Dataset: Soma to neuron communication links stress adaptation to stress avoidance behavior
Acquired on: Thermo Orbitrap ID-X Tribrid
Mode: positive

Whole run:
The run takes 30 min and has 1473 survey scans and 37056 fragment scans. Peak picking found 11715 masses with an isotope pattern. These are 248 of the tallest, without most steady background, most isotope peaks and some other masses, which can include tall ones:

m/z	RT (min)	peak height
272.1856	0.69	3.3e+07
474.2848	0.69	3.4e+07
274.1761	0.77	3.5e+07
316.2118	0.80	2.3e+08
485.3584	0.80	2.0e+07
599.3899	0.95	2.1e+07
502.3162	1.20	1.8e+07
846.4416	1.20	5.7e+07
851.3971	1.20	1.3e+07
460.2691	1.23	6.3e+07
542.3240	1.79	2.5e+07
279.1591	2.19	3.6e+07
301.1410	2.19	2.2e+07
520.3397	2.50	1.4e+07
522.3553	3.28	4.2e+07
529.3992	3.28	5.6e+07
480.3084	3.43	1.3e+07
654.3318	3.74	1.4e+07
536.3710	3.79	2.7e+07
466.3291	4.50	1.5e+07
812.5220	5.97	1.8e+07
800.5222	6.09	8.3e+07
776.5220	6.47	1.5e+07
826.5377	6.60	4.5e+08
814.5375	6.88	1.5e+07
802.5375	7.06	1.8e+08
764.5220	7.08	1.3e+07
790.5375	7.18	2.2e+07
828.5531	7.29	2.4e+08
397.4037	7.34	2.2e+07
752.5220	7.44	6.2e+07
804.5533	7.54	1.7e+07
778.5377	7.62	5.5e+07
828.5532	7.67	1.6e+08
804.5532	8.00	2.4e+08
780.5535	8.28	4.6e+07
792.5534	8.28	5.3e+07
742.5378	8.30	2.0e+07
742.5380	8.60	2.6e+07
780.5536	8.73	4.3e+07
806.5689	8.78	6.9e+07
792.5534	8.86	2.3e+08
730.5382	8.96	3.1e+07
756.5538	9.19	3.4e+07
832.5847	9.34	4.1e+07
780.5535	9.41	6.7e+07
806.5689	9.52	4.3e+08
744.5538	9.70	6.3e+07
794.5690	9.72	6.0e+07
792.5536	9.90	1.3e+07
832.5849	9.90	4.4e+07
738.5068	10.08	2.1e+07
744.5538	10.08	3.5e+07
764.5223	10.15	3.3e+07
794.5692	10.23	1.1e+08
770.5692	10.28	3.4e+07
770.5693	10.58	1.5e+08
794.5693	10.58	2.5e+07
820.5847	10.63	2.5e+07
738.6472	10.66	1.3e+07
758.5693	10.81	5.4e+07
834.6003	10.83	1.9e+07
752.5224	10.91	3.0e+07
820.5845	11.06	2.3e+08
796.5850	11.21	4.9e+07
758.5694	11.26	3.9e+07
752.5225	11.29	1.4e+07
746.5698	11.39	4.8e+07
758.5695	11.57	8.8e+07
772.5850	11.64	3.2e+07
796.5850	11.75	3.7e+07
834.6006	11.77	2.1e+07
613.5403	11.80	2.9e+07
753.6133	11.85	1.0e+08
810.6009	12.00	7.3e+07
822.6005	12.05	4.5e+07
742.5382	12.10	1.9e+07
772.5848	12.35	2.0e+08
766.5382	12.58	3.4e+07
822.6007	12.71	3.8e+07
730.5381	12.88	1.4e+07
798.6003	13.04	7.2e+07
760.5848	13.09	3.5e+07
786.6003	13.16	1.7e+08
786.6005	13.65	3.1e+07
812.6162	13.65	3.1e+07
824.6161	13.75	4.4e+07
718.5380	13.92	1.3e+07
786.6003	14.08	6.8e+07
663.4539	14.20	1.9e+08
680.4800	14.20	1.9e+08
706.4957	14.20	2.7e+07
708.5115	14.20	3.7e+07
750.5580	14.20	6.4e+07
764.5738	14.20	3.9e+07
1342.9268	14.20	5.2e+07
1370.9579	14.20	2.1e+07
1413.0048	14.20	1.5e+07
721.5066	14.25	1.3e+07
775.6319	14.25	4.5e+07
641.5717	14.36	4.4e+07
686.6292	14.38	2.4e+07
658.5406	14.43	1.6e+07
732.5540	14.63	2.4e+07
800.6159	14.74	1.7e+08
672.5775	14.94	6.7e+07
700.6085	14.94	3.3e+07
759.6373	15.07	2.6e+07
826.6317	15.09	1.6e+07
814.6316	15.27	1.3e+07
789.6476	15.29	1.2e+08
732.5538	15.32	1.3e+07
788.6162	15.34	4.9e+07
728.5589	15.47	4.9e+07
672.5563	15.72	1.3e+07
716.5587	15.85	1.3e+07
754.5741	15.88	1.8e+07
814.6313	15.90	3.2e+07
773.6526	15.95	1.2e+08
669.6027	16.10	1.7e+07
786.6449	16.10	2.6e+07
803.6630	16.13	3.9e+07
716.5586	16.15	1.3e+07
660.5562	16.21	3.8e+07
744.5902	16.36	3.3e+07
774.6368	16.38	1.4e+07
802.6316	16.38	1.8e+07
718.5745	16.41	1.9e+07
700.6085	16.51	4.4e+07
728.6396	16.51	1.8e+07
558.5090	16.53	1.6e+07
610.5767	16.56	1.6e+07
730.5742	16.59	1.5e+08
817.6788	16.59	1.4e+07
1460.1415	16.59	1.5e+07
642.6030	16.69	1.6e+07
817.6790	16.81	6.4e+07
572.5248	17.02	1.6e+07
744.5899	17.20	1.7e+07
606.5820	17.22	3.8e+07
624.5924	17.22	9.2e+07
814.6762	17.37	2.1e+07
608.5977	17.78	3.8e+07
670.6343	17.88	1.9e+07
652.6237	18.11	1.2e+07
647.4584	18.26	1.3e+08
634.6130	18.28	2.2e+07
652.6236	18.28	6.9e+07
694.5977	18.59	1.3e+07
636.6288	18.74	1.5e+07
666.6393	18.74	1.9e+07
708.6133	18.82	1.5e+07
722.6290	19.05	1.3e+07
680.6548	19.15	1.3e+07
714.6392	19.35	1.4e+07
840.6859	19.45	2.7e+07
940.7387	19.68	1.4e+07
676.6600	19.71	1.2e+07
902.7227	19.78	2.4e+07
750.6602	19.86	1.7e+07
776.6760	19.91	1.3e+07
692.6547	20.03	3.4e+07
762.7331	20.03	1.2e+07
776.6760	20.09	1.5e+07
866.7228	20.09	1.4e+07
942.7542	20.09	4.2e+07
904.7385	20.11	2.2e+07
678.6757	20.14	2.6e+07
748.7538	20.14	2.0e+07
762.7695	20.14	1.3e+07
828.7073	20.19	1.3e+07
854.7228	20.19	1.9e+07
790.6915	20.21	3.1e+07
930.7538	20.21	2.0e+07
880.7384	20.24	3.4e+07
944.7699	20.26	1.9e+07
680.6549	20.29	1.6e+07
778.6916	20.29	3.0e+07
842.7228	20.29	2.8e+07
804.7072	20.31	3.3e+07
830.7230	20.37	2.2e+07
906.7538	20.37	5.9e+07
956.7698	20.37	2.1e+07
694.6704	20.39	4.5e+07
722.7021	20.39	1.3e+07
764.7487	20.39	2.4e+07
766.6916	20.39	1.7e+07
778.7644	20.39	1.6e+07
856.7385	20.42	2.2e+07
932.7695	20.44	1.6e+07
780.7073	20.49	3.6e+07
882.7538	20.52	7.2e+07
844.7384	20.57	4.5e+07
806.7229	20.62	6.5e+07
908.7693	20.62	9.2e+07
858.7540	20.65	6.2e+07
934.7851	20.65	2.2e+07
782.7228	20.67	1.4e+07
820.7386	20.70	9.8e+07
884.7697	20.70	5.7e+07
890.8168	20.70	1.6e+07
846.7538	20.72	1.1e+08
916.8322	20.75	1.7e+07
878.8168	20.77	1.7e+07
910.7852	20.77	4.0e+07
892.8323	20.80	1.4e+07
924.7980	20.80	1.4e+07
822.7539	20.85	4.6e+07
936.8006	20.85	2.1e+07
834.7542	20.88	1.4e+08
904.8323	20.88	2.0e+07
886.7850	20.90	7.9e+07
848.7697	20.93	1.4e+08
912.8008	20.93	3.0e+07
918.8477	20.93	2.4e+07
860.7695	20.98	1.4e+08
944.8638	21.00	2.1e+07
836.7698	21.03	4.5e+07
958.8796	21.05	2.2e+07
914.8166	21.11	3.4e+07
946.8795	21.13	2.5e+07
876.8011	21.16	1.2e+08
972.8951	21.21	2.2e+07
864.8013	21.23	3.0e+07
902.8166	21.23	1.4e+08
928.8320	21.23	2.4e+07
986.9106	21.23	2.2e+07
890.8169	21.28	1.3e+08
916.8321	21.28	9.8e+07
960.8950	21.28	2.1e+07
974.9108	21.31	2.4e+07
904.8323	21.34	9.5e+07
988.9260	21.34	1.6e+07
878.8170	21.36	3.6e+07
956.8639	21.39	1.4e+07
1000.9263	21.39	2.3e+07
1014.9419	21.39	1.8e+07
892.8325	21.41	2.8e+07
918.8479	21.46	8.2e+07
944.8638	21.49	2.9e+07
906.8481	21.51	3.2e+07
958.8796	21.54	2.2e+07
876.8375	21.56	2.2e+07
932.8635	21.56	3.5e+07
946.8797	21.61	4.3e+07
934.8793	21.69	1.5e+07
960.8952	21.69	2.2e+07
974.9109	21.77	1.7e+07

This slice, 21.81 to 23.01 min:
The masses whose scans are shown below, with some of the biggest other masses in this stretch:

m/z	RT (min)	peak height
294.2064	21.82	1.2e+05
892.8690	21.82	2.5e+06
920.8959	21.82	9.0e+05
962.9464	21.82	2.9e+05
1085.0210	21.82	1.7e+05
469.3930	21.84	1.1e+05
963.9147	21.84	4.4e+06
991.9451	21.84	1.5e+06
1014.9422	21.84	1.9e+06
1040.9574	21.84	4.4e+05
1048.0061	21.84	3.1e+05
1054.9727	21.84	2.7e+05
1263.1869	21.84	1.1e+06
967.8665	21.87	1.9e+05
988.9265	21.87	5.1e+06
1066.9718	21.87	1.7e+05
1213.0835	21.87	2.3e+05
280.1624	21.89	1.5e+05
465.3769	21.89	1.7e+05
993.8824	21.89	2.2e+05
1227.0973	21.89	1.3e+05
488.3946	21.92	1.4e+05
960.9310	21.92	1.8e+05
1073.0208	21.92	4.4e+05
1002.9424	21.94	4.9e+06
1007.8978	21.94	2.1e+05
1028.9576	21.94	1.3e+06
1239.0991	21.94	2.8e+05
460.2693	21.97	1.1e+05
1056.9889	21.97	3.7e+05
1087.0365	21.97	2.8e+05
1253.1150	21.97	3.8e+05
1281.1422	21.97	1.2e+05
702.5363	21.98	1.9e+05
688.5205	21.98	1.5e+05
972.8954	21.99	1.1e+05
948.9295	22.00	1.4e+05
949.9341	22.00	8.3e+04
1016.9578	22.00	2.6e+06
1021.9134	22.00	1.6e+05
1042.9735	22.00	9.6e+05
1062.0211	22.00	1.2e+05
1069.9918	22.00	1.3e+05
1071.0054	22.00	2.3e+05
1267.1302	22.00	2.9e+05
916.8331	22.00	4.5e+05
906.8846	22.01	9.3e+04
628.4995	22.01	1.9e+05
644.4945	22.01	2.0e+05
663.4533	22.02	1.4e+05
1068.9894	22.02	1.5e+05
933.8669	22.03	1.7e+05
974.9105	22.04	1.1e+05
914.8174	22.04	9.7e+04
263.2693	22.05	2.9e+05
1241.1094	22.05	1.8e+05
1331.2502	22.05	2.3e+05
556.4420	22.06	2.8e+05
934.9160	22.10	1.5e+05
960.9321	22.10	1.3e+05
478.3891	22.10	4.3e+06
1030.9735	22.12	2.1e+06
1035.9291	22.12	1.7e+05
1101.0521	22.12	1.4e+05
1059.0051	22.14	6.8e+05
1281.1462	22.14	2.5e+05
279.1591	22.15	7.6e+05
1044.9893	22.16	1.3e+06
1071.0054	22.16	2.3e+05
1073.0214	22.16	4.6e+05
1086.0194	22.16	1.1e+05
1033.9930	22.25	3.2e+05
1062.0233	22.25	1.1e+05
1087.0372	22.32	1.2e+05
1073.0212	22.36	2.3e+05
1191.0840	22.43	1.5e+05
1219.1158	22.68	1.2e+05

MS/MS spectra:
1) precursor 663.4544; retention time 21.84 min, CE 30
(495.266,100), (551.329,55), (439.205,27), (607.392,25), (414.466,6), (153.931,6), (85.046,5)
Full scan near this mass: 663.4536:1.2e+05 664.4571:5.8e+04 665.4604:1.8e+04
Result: [M+H]+ of C42H63O4P, probably Tris(2,4-di-tert-butylphenyl)phosphate, CC(C)(C)c1ccc(OP(=O)(Oc2ccc(C(C)(C)C)cc2C(C)(C)C)Oc2ccc(C(C)(C)C)cc2C(C)(C)C)c(C(C)(C)C)c1. Likely class: Organic phosphoric acids and derivatives.
Peak formulas, by exact mass: 607.392: C38H56O4P+ | 495.266: C30H40O4P+
Chance of each structure for C42H63O4P [M+H]+: Tris(2,4-di-tert-butylphenyl)phosphate, CC(C)(C)c1ccc(OP(=O)(Oc2ccc(C(C)(C)C)cc2C(C)(C)C)Oc2ccc(C(C)(C)C)cc2C(C)(C)C)c(C(C)(C)C)c1 0.80 | tris(3,5-ditert-butylphenyl) phosphate, CC(C)(C)c1cc(OP(=O)(Oc2cc(C(C)(C)C)cc(C(C)(C)C)c2)Oc2cc(C(C)(C)C)cc(C(C)(C)C)c2)cc(C(C)(C)C)c1 0.04 | none of these 0.16

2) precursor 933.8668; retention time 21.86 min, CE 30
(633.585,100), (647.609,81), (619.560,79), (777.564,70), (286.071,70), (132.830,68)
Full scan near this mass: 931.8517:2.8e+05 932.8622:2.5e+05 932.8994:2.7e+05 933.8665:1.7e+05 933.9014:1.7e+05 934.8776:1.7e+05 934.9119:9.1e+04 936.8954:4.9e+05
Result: Composition C59H114NO6+; not identified further. The selected precursor is its M+1 isotope peak. The spectrum may be mixed.

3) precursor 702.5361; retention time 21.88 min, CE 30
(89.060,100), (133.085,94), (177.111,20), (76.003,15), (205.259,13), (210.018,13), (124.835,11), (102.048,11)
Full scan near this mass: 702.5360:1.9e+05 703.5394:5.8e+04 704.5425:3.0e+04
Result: Ion C35H76NO12+, likely [M+NH4]+ of C35H72O12; structure open. Likely class: Organooxygen compounds.
Peak formulas, by exact mass: 177.111: C8H17O4+ | 133.085: C6H13O3+ | 89.060: C4H9O2+
Chance of each structure for C35H72O12 [M+NH4]+: CCCCCCCCCCCCCOCCOCCOCCOCCOCCOCCOCCOCCOCCOCCOCCO 0.46 | CC(C)CCCCCCCCCCOCCOCCOCCOCCOCCOCCOCCOCCOCCOCCOCCO 0.04 | none of these 0.50

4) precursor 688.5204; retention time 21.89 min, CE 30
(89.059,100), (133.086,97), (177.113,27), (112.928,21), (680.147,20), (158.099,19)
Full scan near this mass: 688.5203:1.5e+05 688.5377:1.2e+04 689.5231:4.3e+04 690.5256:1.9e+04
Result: Ion C34H74NO12+, likely [M+NH4]+ of C34H70O12; structure open. Likely class: Organooxygen compounds.
Peak formulas, by exact mass: 177.113: C8H17O4+ | 133.086: C6H13O3+ | 89.059: C4H9O2+
Chance of each structure for C34H70O12 [M+NH4]+: CCCCCCCCCCCCOCCOCCOCCOCCOCCOCCOCCOCCOCCOCCOCCO 0.36 | CCCCCCCCCCC(C)OCCOCCOCCOCCOCCOCCOCCOCCOCCOCCOCCO (in silico) 0.04 | none of these 0.60

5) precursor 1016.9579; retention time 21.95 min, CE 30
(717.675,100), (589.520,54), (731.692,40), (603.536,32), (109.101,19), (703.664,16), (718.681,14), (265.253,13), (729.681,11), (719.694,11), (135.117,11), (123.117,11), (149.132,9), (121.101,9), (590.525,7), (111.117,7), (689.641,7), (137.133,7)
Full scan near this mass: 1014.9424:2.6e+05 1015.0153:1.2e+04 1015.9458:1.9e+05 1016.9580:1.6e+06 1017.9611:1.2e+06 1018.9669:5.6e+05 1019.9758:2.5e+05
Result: Lipid: TG 62:2 (C65H122O6, [M+NH4]+). Only the total of carbons and double bonds is known.
Peak formulas, by exact mass: 731.692: C48H91O4+ | 717.675: C47H89O4+ | 265.253: C18H33O+ | 149.132: C11H17+ | 137.133: C10H17+ | 135.117: C10H15+ | 123.117: C9H15+ | 121.101: C9H13+ | 111.117: C8H15+ | 109.101: C8H13+

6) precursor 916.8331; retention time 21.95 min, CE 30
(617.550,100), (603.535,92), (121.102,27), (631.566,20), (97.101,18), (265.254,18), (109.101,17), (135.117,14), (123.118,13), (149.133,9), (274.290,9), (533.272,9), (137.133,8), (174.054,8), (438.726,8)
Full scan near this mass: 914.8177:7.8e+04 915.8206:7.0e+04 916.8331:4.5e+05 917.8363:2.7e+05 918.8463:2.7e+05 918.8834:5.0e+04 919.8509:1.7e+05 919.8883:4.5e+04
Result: [M+NH4]+ of TG 55:3, C58H106O6 (rule-based lipid annotation). Only the total of carbons and double bonds is known.
Peak formulas, by exact mass: 631.566: C41H75O4+ | 617.550: C40H73O4+ | 603.535: C39H71O4+ | 174.054: C10H8NO2+ | 149.133: C11H17+ | 135.117: C10H15+ | 121.102: C9H13+ | 109.101: C8H13+ | 97.101: C7H13+

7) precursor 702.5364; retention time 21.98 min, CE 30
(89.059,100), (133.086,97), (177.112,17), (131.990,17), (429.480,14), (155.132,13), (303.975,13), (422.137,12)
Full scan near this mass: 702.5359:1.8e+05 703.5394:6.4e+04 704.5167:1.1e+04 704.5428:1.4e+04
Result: Ion C35H76NO12+, likely [M+NH4]+ of C35H72O12; structure open. Likely class: Organooxygen compounds.
Peak formulas, by exact mass: 177.112: C8H17O4+ | 133.086: C6H13O3+ | 89.059: C4H9O2+
Chance of each structure for C35H72O12 [M+NH4]+: CCCCCCCCCCCCCOCCOCCOCCOCCOCCOCCOCCOCCOCCOCCOCCO 0.46 | CC(C)CCCCCCCCCCOCCOCCOCCOCCOCCOCCOCCOCCOCCOCCOCCO 0.04 | none of these 0.50

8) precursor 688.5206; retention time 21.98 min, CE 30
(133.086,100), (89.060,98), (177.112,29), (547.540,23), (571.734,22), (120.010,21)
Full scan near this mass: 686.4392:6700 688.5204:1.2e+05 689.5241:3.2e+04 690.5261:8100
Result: Tentatively CCCCCCCCCCCCOCCOCCOCCOCCOCCOCCOCCOCCOCCOCCOCCO or a related isomer (C34H70O12, [M+NH4]+). Likely class: Organooxygen compounds.
Peak formulas, by exact mass: 177.112: C8H17O4+ | 133.086: C6H13O3+ | 89.060: C4H9O2+

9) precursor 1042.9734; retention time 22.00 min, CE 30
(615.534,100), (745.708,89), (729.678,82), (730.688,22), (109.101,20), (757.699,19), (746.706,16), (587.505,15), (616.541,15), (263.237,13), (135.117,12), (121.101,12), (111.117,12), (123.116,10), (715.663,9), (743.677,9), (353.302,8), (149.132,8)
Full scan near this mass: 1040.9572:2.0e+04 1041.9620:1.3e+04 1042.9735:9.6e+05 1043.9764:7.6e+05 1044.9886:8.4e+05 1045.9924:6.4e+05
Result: Best ion formula, uncertain: C67H128NO6+.

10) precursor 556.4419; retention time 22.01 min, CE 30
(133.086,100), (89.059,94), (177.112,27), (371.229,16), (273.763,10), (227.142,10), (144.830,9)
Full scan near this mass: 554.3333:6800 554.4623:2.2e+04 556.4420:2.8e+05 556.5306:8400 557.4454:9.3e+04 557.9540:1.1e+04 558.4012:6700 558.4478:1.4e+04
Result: Likely Octaethylene glycol monododecyl ether, CCCCCCCCCCCCOCCOCCOCCOCCOCCOCCOCCOCCO or a close isomer (C28H58O9, [M+NH4]+). Likely class: Organooxygen compounds.
Peak formulas, by exact mass: 177.112: C8H17O4+ | 133.086: C6H13O3+ | 89.059: C4H9O2+

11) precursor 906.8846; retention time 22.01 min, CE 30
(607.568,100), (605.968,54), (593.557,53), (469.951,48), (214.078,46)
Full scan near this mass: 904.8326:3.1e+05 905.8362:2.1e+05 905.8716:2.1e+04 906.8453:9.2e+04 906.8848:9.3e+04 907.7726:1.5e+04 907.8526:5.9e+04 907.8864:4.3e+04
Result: Best ion formula, uncertain: C58H116NO5+. This scan alone may not settle the call. Some main peaks are unassigned, so the spectrum may be mixed.

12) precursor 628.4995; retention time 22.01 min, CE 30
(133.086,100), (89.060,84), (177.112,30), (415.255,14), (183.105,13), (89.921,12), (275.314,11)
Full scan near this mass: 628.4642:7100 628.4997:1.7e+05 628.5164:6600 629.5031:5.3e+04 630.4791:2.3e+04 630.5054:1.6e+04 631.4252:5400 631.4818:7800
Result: Tentatively CCCCCCCCCCCCCCOCCOCCOCCOCCOCCOCCOCCOCCOCCO or a related isomer (C32H66O10, [M+NH4]+). Likely class: Organooxygen compounds.
Peak formulas, by exact mass: 183.105: C13H13N+• | 177.112: C8H17O4+ | 133.086: C6H13O3+ | 89.060: C4H9O2+

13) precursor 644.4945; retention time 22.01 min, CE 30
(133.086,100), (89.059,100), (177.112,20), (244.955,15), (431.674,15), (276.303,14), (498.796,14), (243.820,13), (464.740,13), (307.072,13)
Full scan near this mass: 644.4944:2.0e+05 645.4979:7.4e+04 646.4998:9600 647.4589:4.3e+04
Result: Ion C32H70NO11+, likely [M+NH4]+ of C32H66O11; structure open. This scan alone may not settle the call.
Peak formulas, by exact mass: 177.112: C8H17O4+ | 133.086: C6H13O3+ | 89.059: C4H9O2+
Chance of each structure for C32H66O11 [M+NH4]+: CCCCCCCCCCCCOCCOCCOCCOCCOCCOCCOCCOCCOCCOCCO 0.42 | CCCCCCOCCOCCOCCOCCOCCOCCOCCOCCOCCOCCOCCCCCC 0.07 | none of these 0.51

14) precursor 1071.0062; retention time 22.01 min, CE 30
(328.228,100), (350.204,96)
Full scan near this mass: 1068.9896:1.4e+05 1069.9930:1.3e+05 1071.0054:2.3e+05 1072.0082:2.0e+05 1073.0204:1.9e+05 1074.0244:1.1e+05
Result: Best ion formula, uncertain: C69H132NO6+. Likely class: Glycerolipids. This scan alone may not settle the call.
Peak formulas, by exact mass: 328.228: C21H30NO2+

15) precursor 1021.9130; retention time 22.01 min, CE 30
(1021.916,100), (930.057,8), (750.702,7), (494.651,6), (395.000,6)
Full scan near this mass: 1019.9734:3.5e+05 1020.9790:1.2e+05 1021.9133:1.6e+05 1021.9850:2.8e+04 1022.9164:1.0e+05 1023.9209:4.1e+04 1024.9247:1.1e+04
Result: Appears at about the same time as scan 5, and together they fit one molecule, C65H122O6, as [M+NH4]+ there and [M+Na]+ here. That would make the ion C65H122NaO6+.

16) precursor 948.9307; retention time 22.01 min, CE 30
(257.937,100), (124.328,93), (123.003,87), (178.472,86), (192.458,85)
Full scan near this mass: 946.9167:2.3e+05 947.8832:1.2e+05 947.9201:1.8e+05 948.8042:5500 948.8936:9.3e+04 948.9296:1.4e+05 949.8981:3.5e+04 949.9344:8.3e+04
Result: Composition C61H122NO5+; not identified further. This scan alone may not settle the call. Some main peaks are unassigned, so the spectrum may be mixed.

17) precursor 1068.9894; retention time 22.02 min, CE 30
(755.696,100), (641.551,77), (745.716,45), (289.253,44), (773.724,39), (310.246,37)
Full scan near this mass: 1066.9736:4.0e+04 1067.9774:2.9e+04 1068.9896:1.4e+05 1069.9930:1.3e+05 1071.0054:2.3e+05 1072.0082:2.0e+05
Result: Best ion formula, uncertain: C69H130NO6+.

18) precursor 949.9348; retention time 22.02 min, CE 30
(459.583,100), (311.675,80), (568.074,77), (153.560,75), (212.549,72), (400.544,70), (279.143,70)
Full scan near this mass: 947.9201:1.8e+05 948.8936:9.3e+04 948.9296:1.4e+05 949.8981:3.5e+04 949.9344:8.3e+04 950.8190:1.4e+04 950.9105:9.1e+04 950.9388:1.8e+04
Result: Best ion formula, uncertain: C61H122NO5+. The selected precursor is its M+1 isotope peak.

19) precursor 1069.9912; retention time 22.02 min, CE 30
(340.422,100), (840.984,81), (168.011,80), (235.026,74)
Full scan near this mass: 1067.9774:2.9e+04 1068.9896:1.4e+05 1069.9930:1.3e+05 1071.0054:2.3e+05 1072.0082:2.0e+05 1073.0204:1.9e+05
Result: Best ion formula, uncertain: C69H130NO6+. The selected precursor is its M+1 isotope peak.

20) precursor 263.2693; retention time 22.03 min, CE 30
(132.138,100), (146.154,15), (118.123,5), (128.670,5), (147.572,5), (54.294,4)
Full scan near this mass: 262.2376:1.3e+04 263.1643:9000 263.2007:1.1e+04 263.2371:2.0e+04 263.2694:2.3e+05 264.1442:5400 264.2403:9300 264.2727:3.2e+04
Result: Best ion formula, uncertain: C14H35N2O2+. This scan alone may not settle the call.
Peak formulas, by exact mass: 146.154: C8H20NO+ | 132.138: C7H18NO+ | 118.123: C6H16NO+

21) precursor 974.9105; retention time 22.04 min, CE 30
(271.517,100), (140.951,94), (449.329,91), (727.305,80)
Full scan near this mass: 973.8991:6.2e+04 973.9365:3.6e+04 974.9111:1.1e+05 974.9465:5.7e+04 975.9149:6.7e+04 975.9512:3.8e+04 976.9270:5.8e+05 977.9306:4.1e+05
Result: Best ion formula, uncertain: C62H120NO6+. This scan alone may not settle the call. Some main peaks are unassigned, so the spectrum may be mixed.

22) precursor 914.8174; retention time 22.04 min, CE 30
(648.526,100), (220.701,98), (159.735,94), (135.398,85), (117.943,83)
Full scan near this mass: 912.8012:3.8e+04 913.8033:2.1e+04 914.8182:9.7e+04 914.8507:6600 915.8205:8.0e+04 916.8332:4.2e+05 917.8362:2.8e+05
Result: Best ion formula, uncertain: C58H108NO6+. This scan alone may not settle the call. Some main peaks are unassigned, so the spectrum may be mixed.

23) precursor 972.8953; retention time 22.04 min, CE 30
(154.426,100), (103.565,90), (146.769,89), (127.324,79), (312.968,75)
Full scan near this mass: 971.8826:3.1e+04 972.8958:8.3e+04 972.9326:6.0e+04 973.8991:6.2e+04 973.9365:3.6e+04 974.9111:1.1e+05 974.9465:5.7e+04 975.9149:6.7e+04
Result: Best ion formula, uncertain: C62H118NO6+. This scan alone may not settle the call. Some main peaks are unassigned, so the spectrum may be mixed.

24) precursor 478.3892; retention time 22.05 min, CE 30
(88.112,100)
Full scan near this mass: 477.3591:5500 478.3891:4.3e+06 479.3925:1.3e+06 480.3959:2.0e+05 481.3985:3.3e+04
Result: Composition C29H52NO4+; not identified further. Likely class: Steroids and steroid derivatives. This scan alone may not settle the call.
Peak formulas, by exact mass: 88.112: C5H14N+

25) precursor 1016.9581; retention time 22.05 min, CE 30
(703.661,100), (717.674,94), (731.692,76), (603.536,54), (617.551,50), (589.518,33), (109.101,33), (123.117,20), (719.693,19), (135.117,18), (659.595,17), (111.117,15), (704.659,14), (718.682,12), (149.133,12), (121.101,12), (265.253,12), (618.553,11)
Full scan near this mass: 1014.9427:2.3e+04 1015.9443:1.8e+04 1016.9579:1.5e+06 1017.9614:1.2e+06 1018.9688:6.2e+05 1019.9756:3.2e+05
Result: Lipid: TG 62:2 (C65H122O6, [M+NH4]+).
Peak formulas, by exact mass: 731.692: C48H91O4+ | 717.674: C47H89O4+ | 659.595: C43H79O4+ | 617.551: C40H73O4+ | 603.536: C39H71O4+ | 589.518: C38H69O4+ | 265.253: C18H33O+ | 149.133: C11H17+ | 135.117: C10H15+ | 123.117: C9H15+ | 121.101: C9H13+ | 111.117: C8H15+ | 109.101: C8H13+

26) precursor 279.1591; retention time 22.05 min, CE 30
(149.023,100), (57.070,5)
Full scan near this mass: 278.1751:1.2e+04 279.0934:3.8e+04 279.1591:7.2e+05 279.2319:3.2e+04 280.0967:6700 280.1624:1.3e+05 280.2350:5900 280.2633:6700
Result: Ion C16H23O4+, likely [M+H]+ of C16H22O4; structure open. Likely class: Benzene and substituted derivatives.
Peak formulas, by exact mass: 149.023: C8H5O3+ | 57.070: C4H9+
Chance of each structure for C16H22O4 [M+H]+: Dibutyl phthalate, CCCCOC(=O)c1ccccc1C(=O)OCCCC 0.26 | Diisobutyl phthalate, CC(C)COC(=O)c1ccccc1C(=O)OCC(C)C 0.16 | Octyl hydrogen phthalate, CCCCCCCCOC(=O)c1ccccc1C(=O)O 0.03 | none of these 0.55

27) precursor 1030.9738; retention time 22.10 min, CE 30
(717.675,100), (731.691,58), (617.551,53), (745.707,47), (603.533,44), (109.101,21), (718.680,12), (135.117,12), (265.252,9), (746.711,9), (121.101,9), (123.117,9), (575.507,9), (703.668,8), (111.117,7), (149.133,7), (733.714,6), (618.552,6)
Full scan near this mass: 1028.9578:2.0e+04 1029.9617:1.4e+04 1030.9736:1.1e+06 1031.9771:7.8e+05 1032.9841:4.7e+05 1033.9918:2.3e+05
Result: Ion C66H128NO6+, likely [M+NH4]+ of C66H124O6; structure open. Likely class: Glycerolipids.
Peak formulas, by exact mass: 745.707: C49H93O4+ | 731.691: C48H91O4+ | 717.675: C47H89O4+ | 617.551: C40H73O4+ | 603.533: C39H71O4+ | 265.252: C18H33O+ | 149.133: C11H17+ | 135.117: C10H15+ | 123.117: C9H15+ | 121.101: C9H13+ | 111.117: C8H15+ | 109.101: C8H13+

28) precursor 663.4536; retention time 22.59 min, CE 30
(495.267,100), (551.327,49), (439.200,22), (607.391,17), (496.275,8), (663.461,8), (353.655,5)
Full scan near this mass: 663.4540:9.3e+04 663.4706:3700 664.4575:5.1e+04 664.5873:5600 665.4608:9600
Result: [M+H]+ of C42H63O4P, probably Tris(2,4-di-tert-butylphenyl)phosphate, CC(C)(C)c1ccc(OP(=O)(Oc2ccc(C(C)(C)C)cc2C(C)(C)C)Oc2ccc(C(C)(C)C)cc2C(C)(C)C)c(C(C)(C)C)c1.

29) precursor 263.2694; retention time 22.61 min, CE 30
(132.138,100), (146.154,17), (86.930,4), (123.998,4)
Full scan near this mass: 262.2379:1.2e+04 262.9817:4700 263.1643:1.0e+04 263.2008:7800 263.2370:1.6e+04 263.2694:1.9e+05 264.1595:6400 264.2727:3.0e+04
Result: Best ion formula, uncertain: C14H35N2O2+. This scan alone may not settle the call.
Peak formulas, by exact mass: 146.154: C8H20NO+ | 132.138: C7H18NO+

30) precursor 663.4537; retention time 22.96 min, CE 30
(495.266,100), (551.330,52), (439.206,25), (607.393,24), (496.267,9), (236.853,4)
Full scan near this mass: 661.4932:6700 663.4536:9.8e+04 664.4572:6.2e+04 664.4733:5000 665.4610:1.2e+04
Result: [M+H]+ of C42H63O4P, probably Tris(2,4-di-tert-butylphenyl)phosphate, CC(C)(C)c1ccc(OP(=O)(Oc2ccc(C(C)(C)C)cc2C(C)(C)C)Oc2ccc(C(C)(C)C)cc2C(C)(C)C)c(C(C)(C)C)c1.

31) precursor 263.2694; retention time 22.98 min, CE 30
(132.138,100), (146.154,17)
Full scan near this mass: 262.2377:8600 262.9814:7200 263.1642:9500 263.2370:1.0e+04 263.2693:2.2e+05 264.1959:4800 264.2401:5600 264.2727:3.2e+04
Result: Best ion formula, uncertain: C14H35N2O2+. This scan alone may not settle the call.
Peak formulas, by exact mass: 146.154: C8H20NO+ | 132.138: C7H18NO+

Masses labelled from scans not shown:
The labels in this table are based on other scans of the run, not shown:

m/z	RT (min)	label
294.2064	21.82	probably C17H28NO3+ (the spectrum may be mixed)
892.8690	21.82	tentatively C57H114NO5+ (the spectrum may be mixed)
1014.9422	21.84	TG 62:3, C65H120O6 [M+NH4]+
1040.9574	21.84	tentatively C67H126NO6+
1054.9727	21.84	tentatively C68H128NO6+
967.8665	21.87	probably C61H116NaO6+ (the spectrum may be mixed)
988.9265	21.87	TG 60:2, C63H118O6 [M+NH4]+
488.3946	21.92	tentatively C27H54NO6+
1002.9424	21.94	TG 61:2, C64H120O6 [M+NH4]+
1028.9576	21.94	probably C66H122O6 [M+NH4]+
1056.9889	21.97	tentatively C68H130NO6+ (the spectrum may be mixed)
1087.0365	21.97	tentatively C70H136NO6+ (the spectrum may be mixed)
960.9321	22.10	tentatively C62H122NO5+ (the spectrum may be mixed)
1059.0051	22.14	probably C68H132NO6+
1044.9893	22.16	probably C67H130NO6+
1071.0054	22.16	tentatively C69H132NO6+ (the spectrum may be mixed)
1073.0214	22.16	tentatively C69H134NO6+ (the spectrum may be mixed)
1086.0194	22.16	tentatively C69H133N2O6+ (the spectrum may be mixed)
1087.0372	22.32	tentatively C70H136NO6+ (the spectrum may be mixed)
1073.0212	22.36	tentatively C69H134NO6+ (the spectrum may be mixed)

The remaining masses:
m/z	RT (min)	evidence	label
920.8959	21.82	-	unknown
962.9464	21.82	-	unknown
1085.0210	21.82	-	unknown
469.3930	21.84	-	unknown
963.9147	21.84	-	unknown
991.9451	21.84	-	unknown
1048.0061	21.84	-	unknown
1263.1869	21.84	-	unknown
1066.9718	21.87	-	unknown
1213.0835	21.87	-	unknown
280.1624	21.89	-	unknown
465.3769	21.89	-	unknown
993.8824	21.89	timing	probably [M+Na]+ of the molecule that gives 988.9265 (TG 60:2)
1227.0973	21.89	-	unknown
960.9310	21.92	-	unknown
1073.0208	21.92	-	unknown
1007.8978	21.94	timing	probably [M+Na]+ of the molecule that gives 1002.9424 (TG 61:2)
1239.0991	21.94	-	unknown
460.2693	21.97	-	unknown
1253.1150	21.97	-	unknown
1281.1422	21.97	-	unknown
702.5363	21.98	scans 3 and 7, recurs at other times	probably C35H72O12 [M+NH4]+ (perhaps background, or a peak's tail)
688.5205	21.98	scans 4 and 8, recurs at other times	tentatively CCCCCCCCCCCCOCCOCCOCCOCCOCCOCCOCCOCCOCCOCCOCCO or an isomer, C34H70O12 [M+NH4]+, usually a lab contaminant (perhaps background, or a peak's tail)
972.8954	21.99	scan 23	tentatively C62H118NO6+ (the spectrum may be mixed)
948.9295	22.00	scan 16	probably C61H122NO5+ (the spectrum may be mixed)
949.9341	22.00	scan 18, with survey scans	probably an isotope peak of 948.9295
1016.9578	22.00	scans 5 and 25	TG 62:2, C65H122O6 [M+NH4]+
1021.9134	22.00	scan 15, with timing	probably [M+Na]+ of the molecule that gives 1016.9578 (TG 62:2)
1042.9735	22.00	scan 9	tentatively C67H128NO6+
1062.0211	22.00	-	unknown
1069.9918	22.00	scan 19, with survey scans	probably an isotope peak of 1068.9894
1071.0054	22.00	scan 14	tentatively C69H132NO6+
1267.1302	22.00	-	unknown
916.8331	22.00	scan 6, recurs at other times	TG 55:3, C58H106O6 [M+NH4]+ (perhaps background, or a peak's tail)
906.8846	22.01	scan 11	tentatively C58H116NO5+ (the spectrum may be mixed)
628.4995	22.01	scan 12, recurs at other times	tentatively CCCCCCCCCCCCCCOCCOCCOCCOCCOCCOCCOCCOCCOCCO or an isomer, C32H66O10 [M+NH4]+, usually a lab contaminant (perhaps background, or a peak's tail)
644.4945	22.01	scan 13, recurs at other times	probably C32H66O11 [M+NH4]+ (perhaps background, or a peak's tail)
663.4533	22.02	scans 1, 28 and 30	likely Tris(2,4-di-tert-butylphenyl)phosphate, C42H63O4P [M+H]+, usually a lab contaminant
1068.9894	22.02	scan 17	tentatively C69H130NO6+
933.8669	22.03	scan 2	perhaps an isotope peak of C59H114NO6+
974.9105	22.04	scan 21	tentatively C62H120NO6+ (the spectrum may be mixed)
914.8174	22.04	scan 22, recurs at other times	tentatively C58H108NO6+ (the spectrum may be mixed) (perhaps background, or a peak's tail)
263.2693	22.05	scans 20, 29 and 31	tentatively C14H35N2O2+
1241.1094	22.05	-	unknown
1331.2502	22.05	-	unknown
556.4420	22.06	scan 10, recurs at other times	likely Octaethylene glycol monododecyl ether or an isomer, C28H58O9 [M+NH4]+, usually a lab contaminant (perhaps background, or a peak's tail)
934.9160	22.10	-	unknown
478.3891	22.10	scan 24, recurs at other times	probably C29H52NO4+ (perhaps background, or a peak's tail)
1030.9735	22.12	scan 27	probably C66H124O6 [M+NH4]+
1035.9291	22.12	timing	probably [M+Na]+ of the molecule that gives 1030.9735 (C66H124O6)
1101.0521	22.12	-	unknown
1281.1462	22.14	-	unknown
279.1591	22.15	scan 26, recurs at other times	probably C16H22O4 [M+H]+ (perhaps background, or a peak's tail)
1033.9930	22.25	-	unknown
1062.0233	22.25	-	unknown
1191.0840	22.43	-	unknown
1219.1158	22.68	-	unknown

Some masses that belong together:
- At 21.87 min, 2 masses probably come from one molecule, TG 60:2 (C63H118O6): 988.9265 [M+NH4]+ and 993.8824 [M+Na]+.
- At 21.94 min, 2 masses probably come from one molecule, TG 61:2 (C64H120O6): 1002.9424 [M+NH4]+ and 1007.8978 [M+Na]+.
- At 22.00 min, 2 masses probably come from one molecule, TG 62:2 (C65H122O6): 1016.9578 [M+NH4]+ and 1021.9134 [M+Na]+.
- At 22.12 min, 2 masses probably come from one molecule, C66H124O6: 1030.9735 [M+NH4]+ and 1035.9291 [M+Na]+.